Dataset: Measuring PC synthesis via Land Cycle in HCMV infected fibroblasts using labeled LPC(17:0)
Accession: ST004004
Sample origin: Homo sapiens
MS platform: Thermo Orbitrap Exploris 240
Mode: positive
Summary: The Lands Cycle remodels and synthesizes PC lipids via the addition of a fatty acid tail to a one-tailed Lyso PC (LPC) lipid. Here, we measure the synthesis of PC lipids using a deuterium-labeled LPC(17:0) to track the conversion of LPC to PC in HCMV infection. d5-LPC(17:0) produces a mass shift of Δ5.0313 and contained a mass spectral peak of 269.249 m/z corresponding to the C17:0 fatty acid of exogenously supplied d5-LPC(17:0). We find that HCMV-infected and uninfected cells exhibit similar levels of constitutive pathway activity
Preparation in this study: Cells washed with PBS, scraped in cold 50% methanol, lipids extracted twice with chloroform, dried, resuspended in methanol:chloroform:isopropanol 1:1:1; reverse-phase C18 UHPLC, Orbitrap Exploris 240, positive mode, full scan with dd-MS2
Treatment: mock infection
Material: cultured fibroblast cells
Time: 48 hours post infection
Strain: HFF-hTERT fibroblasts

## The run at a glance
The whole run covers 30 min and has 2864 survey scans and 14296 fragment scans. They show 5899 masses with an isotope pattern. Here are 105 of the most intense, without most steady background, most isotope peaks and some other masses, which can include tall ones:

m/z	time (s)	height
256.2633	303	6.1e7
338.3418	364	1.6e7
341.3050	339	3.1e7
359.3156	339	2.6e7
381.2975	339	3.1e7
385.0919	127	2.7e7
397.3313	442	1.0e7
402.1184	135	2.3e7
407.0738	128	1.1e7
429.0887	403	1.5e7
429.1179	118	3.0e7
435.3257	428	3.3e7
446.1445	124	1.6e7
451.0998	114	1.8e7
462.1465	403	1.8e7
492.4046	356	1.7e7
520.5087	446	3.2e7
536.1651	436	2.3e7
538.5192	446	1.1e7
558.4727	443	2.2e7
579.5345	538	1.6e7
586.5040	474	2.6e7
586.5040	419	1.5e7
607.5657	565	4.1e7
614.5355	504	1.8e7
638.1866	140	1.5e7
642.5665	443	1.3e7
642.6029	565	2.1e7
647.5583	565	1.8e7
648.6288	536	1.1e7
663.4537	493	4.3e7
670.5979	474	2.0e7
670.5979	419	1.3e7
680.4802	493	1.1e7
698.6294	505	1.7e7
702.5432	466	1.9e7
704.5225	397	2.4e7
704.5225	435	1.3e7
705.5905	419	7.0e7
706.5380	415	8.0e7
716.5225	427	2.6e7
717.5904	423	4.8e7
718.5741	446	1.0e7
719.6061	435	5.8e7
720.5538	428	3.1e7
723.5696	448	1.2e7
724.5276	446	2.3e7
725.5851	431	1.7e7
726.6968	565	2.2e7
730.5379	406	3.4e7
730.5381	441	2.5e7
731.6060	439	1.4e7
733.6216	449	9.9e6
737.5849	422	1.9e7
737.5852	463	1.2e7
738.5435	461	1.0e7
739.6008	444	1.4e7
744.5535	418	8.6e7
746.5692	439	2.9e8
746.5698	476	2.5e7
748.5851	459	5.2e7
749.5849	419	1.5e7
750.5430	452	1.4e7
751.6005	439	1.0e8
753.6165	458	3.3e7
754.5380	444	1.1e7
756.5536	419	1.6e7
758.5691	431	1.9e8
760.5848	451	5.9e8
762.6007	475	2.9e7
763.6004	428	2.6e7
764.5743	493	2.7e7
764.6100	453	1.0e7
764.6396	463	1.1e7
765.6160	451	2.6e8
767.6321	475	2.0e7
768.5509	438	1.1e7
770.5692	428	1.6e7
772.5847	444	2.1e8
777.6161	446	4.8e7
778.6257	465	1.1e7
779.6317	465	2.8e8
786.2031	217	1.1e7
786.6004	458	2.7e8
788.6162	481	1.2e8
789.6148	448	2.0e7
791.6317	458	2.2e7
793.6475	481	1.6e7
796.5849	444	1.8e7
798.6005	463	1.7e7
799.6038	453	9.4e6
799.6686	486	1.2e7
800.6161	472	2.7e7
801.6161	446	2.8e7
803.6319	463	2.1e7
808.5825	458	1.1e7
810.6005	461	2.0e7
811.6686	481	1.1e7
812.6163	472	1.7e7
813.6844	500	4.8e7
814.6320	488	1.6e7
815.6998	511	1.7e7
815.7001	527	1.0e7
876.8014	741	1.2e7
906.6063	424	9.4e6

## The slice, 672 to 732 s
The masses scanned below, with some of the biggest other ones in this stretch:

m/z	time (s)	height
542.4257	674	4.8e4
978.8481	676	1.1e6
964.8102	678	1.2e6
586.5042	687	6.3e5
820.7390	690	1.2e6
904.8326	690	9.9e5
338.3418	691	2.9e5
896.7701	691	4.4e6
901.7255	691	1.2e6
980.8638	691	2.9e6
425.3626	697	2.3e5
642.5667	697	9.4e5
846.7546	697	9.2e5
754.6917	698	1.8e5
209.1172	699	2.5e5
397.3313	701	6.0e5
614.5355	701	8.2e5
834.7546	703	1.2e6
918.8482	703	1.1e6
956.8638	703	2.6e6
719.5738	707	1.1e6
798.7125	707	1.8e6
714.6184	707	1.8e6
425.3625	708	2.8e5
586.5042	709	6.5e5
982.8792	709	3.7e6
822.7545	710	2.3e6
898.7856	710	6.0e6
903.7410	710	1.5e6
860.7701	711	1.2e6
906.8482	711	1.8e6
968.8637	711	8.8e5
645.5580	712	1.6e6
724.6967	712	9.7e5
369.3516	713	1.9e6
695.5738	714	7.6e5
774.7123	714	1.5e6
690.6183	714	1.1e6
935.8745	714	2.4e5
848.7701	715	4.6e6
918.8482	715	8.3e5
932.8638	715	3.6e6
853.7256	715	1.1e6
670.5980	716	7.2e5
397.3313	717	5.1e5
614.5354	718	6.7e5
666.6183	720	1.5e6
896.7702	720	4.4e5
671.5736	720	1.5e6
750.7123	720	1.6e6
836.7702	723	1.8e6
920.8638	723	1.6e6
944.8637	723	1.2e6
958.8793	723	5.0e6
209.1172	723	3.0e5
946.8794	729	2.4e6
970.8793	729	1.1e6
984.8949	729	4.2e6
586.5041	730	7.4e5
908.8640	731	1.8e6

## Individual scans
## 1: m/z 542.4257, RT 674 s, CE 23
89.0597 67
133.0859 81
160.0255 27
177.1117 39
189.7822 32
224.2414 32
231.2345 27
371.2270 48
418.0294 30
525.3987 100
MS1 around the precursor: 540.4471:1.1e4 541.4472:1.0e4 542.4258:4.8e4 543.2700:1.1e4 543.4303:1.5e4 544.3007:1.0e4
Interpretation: [M+NH4]+ of C27H56O9; a weak lead is CCCCCCCCCCCOCCOCCOCCOCCOCCOCCOCCOCCO or something close to it. Likely class: Organooxygen compounds.
Peak assignments: 89.0597 C4H9O2+; 133.0859 C6H13O3+; 177.1117 C8H17O4+; 371.2270 C16H35O9+; 525.3987 C27H57O9+
Candidates for C27H56O9 [M+NH4]+, with the chance of each: CCCCCCCCCCCOCCOCCOCCOCCOCCOCCOCCOCCO, p=30%; something else, p=70%

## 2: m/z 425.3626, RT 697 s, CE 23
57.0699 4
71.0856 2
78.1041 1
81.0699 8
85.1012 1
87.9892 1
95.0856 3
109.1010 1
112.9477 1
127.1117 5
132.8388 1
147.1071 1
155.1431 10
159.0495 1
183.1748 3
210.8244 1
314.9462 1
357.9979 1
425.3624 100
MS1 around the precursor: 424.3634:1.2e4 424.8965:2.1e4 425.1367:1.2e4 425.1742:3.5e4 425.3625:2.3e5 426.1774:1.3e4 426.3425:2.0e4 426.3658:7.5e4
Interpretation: Ion formula C26H49O4+; adduct and structure open. Possibly formed in the source.
Peak assignments: 57.0699 C4H9+; 71.0856 C5H11+; 81.0699 C6H9+; 85.1012 C6H13+; 95.0856 C7H11+; 109.1010 C8H13+; 127.1117 C8H15O+; 155.1431 C10H19O+; 183.1748 C12H23O+; 425.3624 C26H49O4+ (precursor)

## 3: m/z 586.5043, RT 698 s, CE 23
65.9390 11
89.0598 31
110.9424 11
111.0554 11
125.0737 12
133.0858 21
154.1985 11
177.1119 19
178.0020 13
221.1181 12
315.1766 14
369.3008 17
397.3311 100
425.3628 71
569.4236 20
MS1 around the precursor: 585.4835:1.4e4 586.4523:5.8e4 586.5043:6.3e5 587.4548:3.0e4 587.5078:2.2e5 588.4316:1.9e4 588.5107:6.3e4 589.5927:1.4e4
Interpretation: Ion formula probably C34H68NO6+.
Peak assignments: 221.1181 C13H17O3+; 369.3008 C22H41O4+; 397.3311 C24H45O4+; 425.3628 C26H49O4+

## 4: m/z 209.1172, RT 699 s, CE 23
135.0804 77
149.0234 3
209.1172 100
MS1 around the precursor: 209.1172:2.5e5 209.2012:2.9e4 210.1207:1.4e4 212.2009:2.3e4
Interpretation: Ion formula C12H17O3+; adduct and structure open.
Peak assignments: 135.0804 C9H11O+; 209.1172 C12H17O3+ (precursor)

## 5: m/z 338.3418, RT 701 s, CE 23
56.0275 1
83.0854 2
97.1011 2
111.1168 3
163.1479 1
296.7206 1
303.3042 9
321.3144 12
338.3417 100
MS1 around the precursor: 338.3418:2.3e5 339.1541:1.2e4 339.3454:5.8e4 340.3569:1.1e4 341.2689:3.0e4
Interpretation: Ion formula C22H44NO+; adduct and structure open.
Peak assignments: 83.0854 C6H11+; 97.1011 C7H13+; 111.1168 C8H15+; 163.1479 C12H19+; 303.3042 C22H39+; 321.3144 C22H41O+; 338.3417 C22H44NO+ (precursor)

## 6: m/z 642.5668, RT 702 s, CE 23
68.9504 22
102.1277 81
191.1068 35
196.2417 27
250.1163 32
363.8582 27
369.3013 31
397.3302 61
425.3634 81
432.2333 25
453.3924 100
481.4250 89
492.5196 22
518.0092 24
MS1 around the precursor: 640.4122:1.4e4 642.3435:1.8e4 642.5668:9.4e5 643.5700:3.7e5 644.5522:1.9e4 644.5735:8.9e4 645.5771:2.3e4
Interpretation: Ion formula C38H76NO6+; adduct and structure open. Likely class: Glycerolipids.
Peak assignments: 191.1068 C12H15O2+; 397.3302 C24H45O4+; 425.3634 C26H49O4+; 453.3924 C28H53O4+; 481.4250 C30H57O4+

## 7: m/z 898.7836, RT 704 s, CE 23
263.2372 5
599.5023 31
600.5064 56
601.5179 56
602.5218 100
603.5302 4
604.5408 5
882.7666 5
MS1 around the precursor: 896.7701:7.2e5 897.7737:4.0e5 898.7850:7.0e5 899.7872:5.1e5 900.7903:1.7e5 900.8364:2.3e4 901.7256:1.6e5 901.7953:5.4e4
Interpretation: triacylglycerol; TG 54:5; C57H100O6; [M+NH4]+. Only the total of carbons and double bonds is known.
Peak assignments: 263.2372 C18H31O+; 599.5023 C39H67O4+; 601.5179 C39H69O4+

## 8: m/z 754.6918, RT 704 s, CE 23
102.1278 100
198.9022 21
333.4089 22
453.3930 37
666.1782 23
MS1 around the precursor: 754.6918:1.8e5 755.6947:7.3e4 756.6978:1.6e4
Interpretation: Ion formula C46H92NO6+; adduct and structure open.
Peak assignments: 453.3930 C28H53O4+

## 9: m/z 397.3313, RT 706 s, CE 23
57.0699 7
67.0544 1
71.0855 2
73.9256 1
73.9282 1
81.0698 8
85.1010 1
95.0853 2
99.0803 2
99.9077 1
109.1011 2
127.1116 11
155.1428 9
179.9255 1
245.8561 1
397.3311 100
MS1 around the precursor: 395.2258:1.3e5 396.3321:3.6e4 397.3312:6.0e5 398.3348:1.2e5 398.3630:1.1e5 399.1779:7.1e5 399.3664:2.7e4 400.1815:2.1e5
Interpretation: Ion formula C24H45O4+; adduct and structure open. Possibly formed in the source.
Peak assignments: 57.0699 C4H9+; 67.0544 C5H7+; 71.0855 C5H11+; 81.0698 C6H9+; 85.1010 C6H13+; 95.0853 C7H11+; 99.0803 C6H11O+; 109.1011 C8H13+; 127.1116 C8H15O+; 155.1428 C10H19O+; 397.3311 C24H45O4+ (precursor)

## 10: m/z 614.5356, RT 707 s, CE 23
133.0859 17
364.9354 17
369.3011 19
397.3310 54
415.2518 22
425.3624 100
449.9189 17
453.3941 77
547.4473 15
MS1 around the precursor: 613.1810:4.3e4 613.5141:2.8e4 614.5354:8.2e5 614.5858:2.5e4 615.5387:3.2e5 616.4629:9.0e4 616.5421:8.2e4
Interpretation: Likely formula C36H68O6 ([M+NH4]+, ion C36H72NO6+). Likely class: Glycerolipids.
Peak assignments: 397.3310 C24H45O4+; 425.3624 C26H49O4+; 453.3941 C28H53O4+

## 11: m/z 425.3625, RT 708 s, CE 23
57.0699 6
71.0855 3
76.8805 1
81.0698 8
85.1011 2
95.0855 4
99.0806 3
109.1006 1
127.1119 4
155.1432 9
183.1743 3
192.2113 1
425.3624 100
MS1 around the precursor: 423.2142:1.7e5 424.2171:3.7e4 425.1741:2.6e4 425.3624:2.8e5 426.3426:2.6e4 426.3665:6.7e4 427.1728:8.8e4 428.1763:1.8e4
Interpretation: Ion formula C26H49O4+; adduct and structure open. Possibly formed in the source.
Peak assignments: 57.0699 C4H9+; 71.0855 C5H11+; 81.0698 C6H9+; 85.1011 C6H13+; 95.0855 C7H11+; 99.0806 C6H11O+; 109.1006 C8H13+; 127.1119 C8H15O+; 155.1432 C10H19O+; 183.1743 C12H23O+; 425.3624 C26H49O4+ (precursor)

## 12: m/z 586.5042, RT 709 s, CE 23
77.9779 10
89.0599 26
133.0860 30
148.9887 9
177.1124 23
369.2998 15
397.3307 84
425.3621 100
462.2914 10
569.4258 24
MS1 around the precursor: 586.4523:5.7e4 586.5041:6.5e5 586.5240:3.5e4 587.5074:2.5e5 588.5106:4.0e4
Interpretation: Ion formula probably C34H68NO6+.
Peak assignments: 369.2998 C22H41O4+; 397.3307 C24H45O4+; 425.3621 C26H49O4+

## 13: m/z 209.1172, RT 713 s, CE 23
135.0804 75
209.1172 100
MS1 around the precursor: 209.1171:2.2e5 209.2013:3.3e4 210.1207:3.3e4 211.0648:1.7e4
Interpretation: Ion formula C12H17O3+; adduct and structure open.
Peak assignments: 135.0804 C9H11O+; 209.1172 C12H17O3+ (precursor)

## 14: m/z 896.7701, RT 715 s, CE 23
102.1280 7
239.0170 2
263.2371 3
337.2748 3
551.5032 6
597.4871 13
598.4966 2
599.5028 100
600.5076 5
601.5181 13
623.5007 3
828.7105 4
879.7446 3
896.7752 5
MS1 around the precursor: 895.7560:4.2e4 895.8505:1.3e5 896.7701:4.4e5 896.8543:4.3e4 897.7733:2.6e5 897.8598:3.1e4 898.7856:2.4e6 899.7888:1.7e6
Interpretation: triacylglycerol; TG 54:6; C57H98O6; [M+NH4]+. Sum composition; the individual chains are not resolved.
Peak assignments: 102.1280 C6H16N+; 551.5032 C35H67O4+; 597.4871 C39H65O4+; 599.5028 C39H67O4+; 601.5181 C39H69O4+; 896.7752 C57H102NO6+ (precursor)

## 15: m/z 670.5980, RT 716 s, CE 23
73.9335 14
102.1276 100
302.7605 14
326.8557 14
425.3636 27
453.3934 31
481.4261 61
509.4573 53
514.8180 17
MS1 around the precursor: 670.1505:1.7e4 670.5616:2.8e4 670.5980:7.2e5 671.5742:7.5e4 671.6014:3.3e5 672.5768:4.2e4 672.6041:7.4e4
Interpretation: Ion formula C40H80NO6+; adduct and structure open.
Peak assignments: 425.3636 C26H49O4+; 453.3934 C28H53O4+; 481.4261 C30H57O4+; 509.4573 C32H61O4+

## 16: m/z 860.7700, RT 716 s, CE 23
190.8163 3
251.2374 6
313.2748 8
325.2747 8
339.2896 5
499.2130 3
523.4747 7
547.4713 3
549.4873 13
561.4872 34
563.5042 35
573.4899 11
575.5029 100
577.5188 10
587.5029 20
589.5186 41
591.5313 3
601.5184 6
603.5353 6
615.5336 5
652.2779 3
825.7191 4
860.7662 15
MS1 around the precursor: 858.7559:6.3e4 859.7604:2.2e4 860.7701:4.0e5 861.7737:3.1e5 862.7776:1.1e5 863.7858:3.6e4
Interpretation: [M+NH4]+ of TG 51:3, C54H98O6 (rule-based lipid annotation).
Peak assignments: 251.2374 C17H31O+; 339.2896 C21H39O3+; 549.4873 C35H65O4+; 561.4872 C36H65O4+; 563.5042 C36H67O4+; 575.5029 C37H67O4+; 577.5188 C37H69O4+; 587.5029 C38H67O4+; 589.5186 C38H69O4+; 601.5184 C39H69O4+; 603.5353 C39H71O4+; 615.5336 C40H71O4+; 860.7662 C54H102NO6+ (precursor)

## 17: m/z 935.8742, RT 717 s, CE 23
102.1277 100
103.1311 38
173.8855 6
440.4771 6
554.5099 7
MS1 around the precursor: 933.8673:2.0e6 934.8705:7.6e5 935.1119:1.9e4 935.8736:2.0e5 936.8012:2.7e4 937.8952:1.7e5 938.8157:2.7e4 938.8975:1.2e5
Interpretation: Ion formula C58H115N2O6+; adduct and structure open. Another ion of the same compound would help confirm this.
Peak assignments: 102.1277 C6H16N+

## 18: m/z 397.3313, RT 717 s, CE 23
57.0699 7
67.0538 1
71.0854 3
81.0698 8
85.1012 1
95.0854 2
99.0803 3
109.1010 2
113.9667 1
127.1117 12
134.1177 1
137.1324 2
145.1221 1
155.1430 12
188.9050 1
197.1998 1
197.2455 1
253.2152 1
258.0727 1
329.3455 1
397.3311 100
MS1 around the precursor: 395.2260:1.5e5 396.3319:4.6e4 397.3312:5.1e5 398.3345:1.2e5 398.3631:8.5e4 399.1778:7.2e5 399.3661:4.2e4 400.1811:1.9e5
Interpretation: Ion formula C24H45O4+; adduct and structure open. Likely class: Fatty Acyls. Possibly formed in the source.
Peak assignments: 57.0699 C4H9+; 67.0538 C5H7+; 71.0854 C5H11+; 81.0698 C6H9+; 85.1012 C6H13+; 95.0854 C7H11+; 99.0803 C6H11O+; 109.1010 C8H13+; 127.1117 C8H15O+; 137.1324 C10H17+; 145.1221 C8H17O2+; 155.1430 C10H19O+; 253.2152 C16H29O2+; 397.3311 C24H45O4+ (precursor)

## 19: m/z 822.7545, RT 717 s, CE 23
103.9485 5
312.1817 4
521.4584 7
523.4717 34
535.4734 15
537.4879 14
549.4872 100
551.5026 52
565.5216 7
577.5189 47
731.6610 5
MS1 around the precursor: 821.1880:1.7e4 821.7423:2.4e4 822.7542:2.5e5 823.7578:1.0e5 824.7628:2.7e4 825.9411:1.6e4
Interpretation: [M+NH4]+ of TG 48:1, C51H96O6 (rule-based lipid annotation).
Peak assignments: 523.4717 C33H63O4+; 535.4734 C34H63O4+; 537.4879 C34H65O4+; 549.4872 C35H65O4+; 551.5026 C35H67O4+; 577.5189 C37H69O4+

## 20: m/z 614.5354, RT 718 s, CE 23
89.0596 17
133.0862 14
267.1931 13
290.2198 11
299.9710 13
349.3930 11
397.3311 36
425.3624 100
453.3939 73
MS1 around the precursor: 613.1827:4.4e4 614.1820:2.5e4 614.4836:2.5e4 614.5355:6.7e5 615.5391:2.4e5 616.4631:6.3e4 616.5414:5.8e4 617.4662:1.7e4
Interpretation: Likely formula C36H68O6 ([M+NH4]+, ion C36H72NO6+). Likely class: Glycerolipids.
Peak assignments: 397.3311 C24H45O4+; 425.3624 C26H49O4+; 453.3939 C28H53O4+

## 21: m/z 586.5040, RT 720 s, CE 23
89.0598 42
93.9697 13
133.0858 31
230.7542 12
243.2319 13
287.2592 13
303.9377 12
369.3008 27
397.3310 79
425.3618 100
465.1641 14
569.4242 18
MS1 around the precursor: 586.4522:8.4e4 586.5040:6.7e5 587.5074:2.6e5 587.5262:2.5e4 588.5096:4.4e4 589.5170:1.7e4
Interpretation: Ion formula probably C34H68NO6+.
Peak assignments: 243.2319 C15H31O2+; 369.3008 C22H41O4+; 397.3310 C24H45O4+; 425.3618 C26H49O4+

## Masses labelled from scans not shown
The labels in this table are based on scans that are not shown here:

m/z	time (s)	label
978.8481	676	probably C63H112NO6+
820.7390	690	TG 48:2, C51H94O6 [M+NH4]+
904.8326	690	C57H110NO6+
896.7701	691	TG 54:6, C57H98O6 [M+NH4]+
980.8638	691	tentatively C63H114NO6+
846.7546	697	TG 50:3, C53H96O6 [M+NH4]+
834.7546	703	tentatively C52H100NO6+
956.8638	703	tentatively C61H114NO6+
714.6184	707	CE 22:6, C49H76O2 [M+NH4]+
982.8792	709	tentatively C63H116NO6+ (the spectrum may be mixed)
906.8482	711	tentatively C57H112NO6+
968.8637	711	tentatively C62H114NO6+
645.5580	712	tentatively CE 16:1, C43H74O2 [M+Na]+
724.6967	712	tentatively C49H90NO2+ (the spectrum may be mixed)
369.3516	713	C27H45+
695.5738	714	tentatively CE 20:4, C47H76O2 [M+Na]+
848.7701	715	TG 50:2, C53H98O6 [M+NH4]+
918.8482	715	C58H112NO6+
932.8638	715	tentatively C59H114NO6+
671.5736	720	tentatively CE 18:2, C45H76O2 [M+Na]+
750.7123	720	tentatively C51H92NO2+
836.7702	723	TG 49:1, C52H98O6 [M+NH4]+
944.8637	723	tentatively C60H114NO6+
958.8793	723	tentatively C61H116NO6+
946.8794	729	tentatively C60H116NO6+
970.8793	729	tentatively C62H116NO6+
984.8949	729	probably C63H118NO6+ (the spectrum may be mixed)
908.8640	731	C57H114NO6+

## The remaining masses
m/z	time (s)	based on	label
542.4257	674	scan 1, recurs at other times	tentatively CCCCCCCCCCCOCCOCCOCCOCCOCCOCCOCCOCCO or an isomer, C27H56O9 [M+NH4]+, usually a lab contaminant (perhaps background, or a peak's tail)
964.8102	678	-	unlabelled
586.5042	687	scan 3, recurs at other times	tentatively C34H68NO6+ (perhaps background, or a peak's tail)
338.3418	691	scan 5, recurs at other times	C22H44NO+ (perhaps background, or a peak's tail)
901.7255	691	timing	probably [M+Na]+ of the molecule that gives 896.7701 (TG 54:6)
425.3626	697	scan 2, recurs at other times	C26H49O4+ (perhaps background, or a peak's tail)
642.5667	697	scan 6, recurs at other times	C38H76NO6+ (perhaps background, or a peak's tail)
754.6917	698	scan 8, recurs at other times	C46H92NO6+ (perhaps background, or a peak's tail)
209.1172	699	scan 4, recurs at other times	C12H17O3+ (perhaps background, or a peak's tail)
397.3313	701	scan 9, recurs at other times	C24H45O4+ (perhaps background, or a peak's tail)
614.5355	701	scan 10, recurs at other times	probably C36H68O6 [M+NH4]+ (perhaps background, or a peak's tail)
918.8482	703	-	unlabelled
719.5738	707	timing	probably [M+Na]+ of the molecule that gives 714.6184 (CE 22:6)
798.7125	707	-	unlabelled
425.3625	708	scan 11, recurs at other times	C26H49O4+ (perhaps background, or a peak's tail)
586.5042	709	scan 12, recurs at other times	tentatively C34H68NO6+ (perhaps background, or a peak's tail)
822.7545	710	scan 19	TG 48:1, C51H96O6 [M+NH4]+
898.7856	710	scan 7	TG 54:5, C57H100O6 [M+NH4]+
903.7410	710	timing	probably [M+Na]+ of the molecule that gives 898.7856 (TG 54:5)
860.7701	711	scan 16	TG 51:3, C54H98O6 [M+NH4]+
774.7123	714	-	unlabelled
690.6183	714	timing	probably [M+NH4]+ of the molecule that gives 695.5738 (tentatively CE 20:4)
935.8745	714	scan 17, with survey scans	probably an isotope peak of 932.8638, and not the ion that its scan alone suggests
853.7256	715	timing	probably [M+Na]+ of the molecule that gives 848.7701 (TG 50:2)
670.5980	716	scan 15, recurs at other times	C40H80NO6+ (perhaps background, or a peak's tail)
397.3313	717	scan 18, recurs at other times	C24H45O4+ (perhaps background, or a peak's tail)
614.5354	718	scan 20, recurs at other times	probably C36H68O6 [M+NH4]+ (perhaps background, or a peak's tail)
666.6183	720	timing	probably [M+NH4]+ of the molecule that gives 671.5736 (tentatively CE 18:2)
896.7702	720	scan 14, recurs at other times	TG 54:6, C57H98O6 [M+NH4]+ (perhaps background, or a peak's tail)
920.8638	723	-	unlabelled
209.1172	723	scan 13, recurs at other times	C12H17O3+ (perhaps background, or a peak's tail)
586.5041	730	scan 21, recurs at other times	tentatively C34H68NO6+ (perhaps background, or a peak's tail)

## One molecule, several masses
- At 691 s, 2 masses probably come from one molecule, TG 54:6 (C57H98O6): 896.7701 [M+NH4]+ and 901.7255 [M+Na]+.
- At 707 s, 2 masses probably come from one molecule, CE 22:6 (C49H76O2): 714.6184 [M+NH4]+ and 719.5738 [M+Na]+.
- At 710 s, 2 masses probably come from one molecule, TG 54:5 (C57H100O6): 898.7856 [M+NH4]+ and 903.7410 [M+Na]+.
- At 714 s, 2 masses probably come from one molecule, tentatively CE 20:4 (C47H76O2): 695.5738 [M+Na]+ and 690.6183 [M+NH4]+.
- At 715 s, 2 masses probably come from one molecule, TG 50:2 (C53H98O6): 848.7701 [M+NH4]+ and 853.7256 [M+Na]+.
- At 720 s, 2 masses probably come from one molecule, tentatively CE 18:2 (C45H76O2): 671.5736 [M+Na]+ and 666.6183 [M+NH4]+.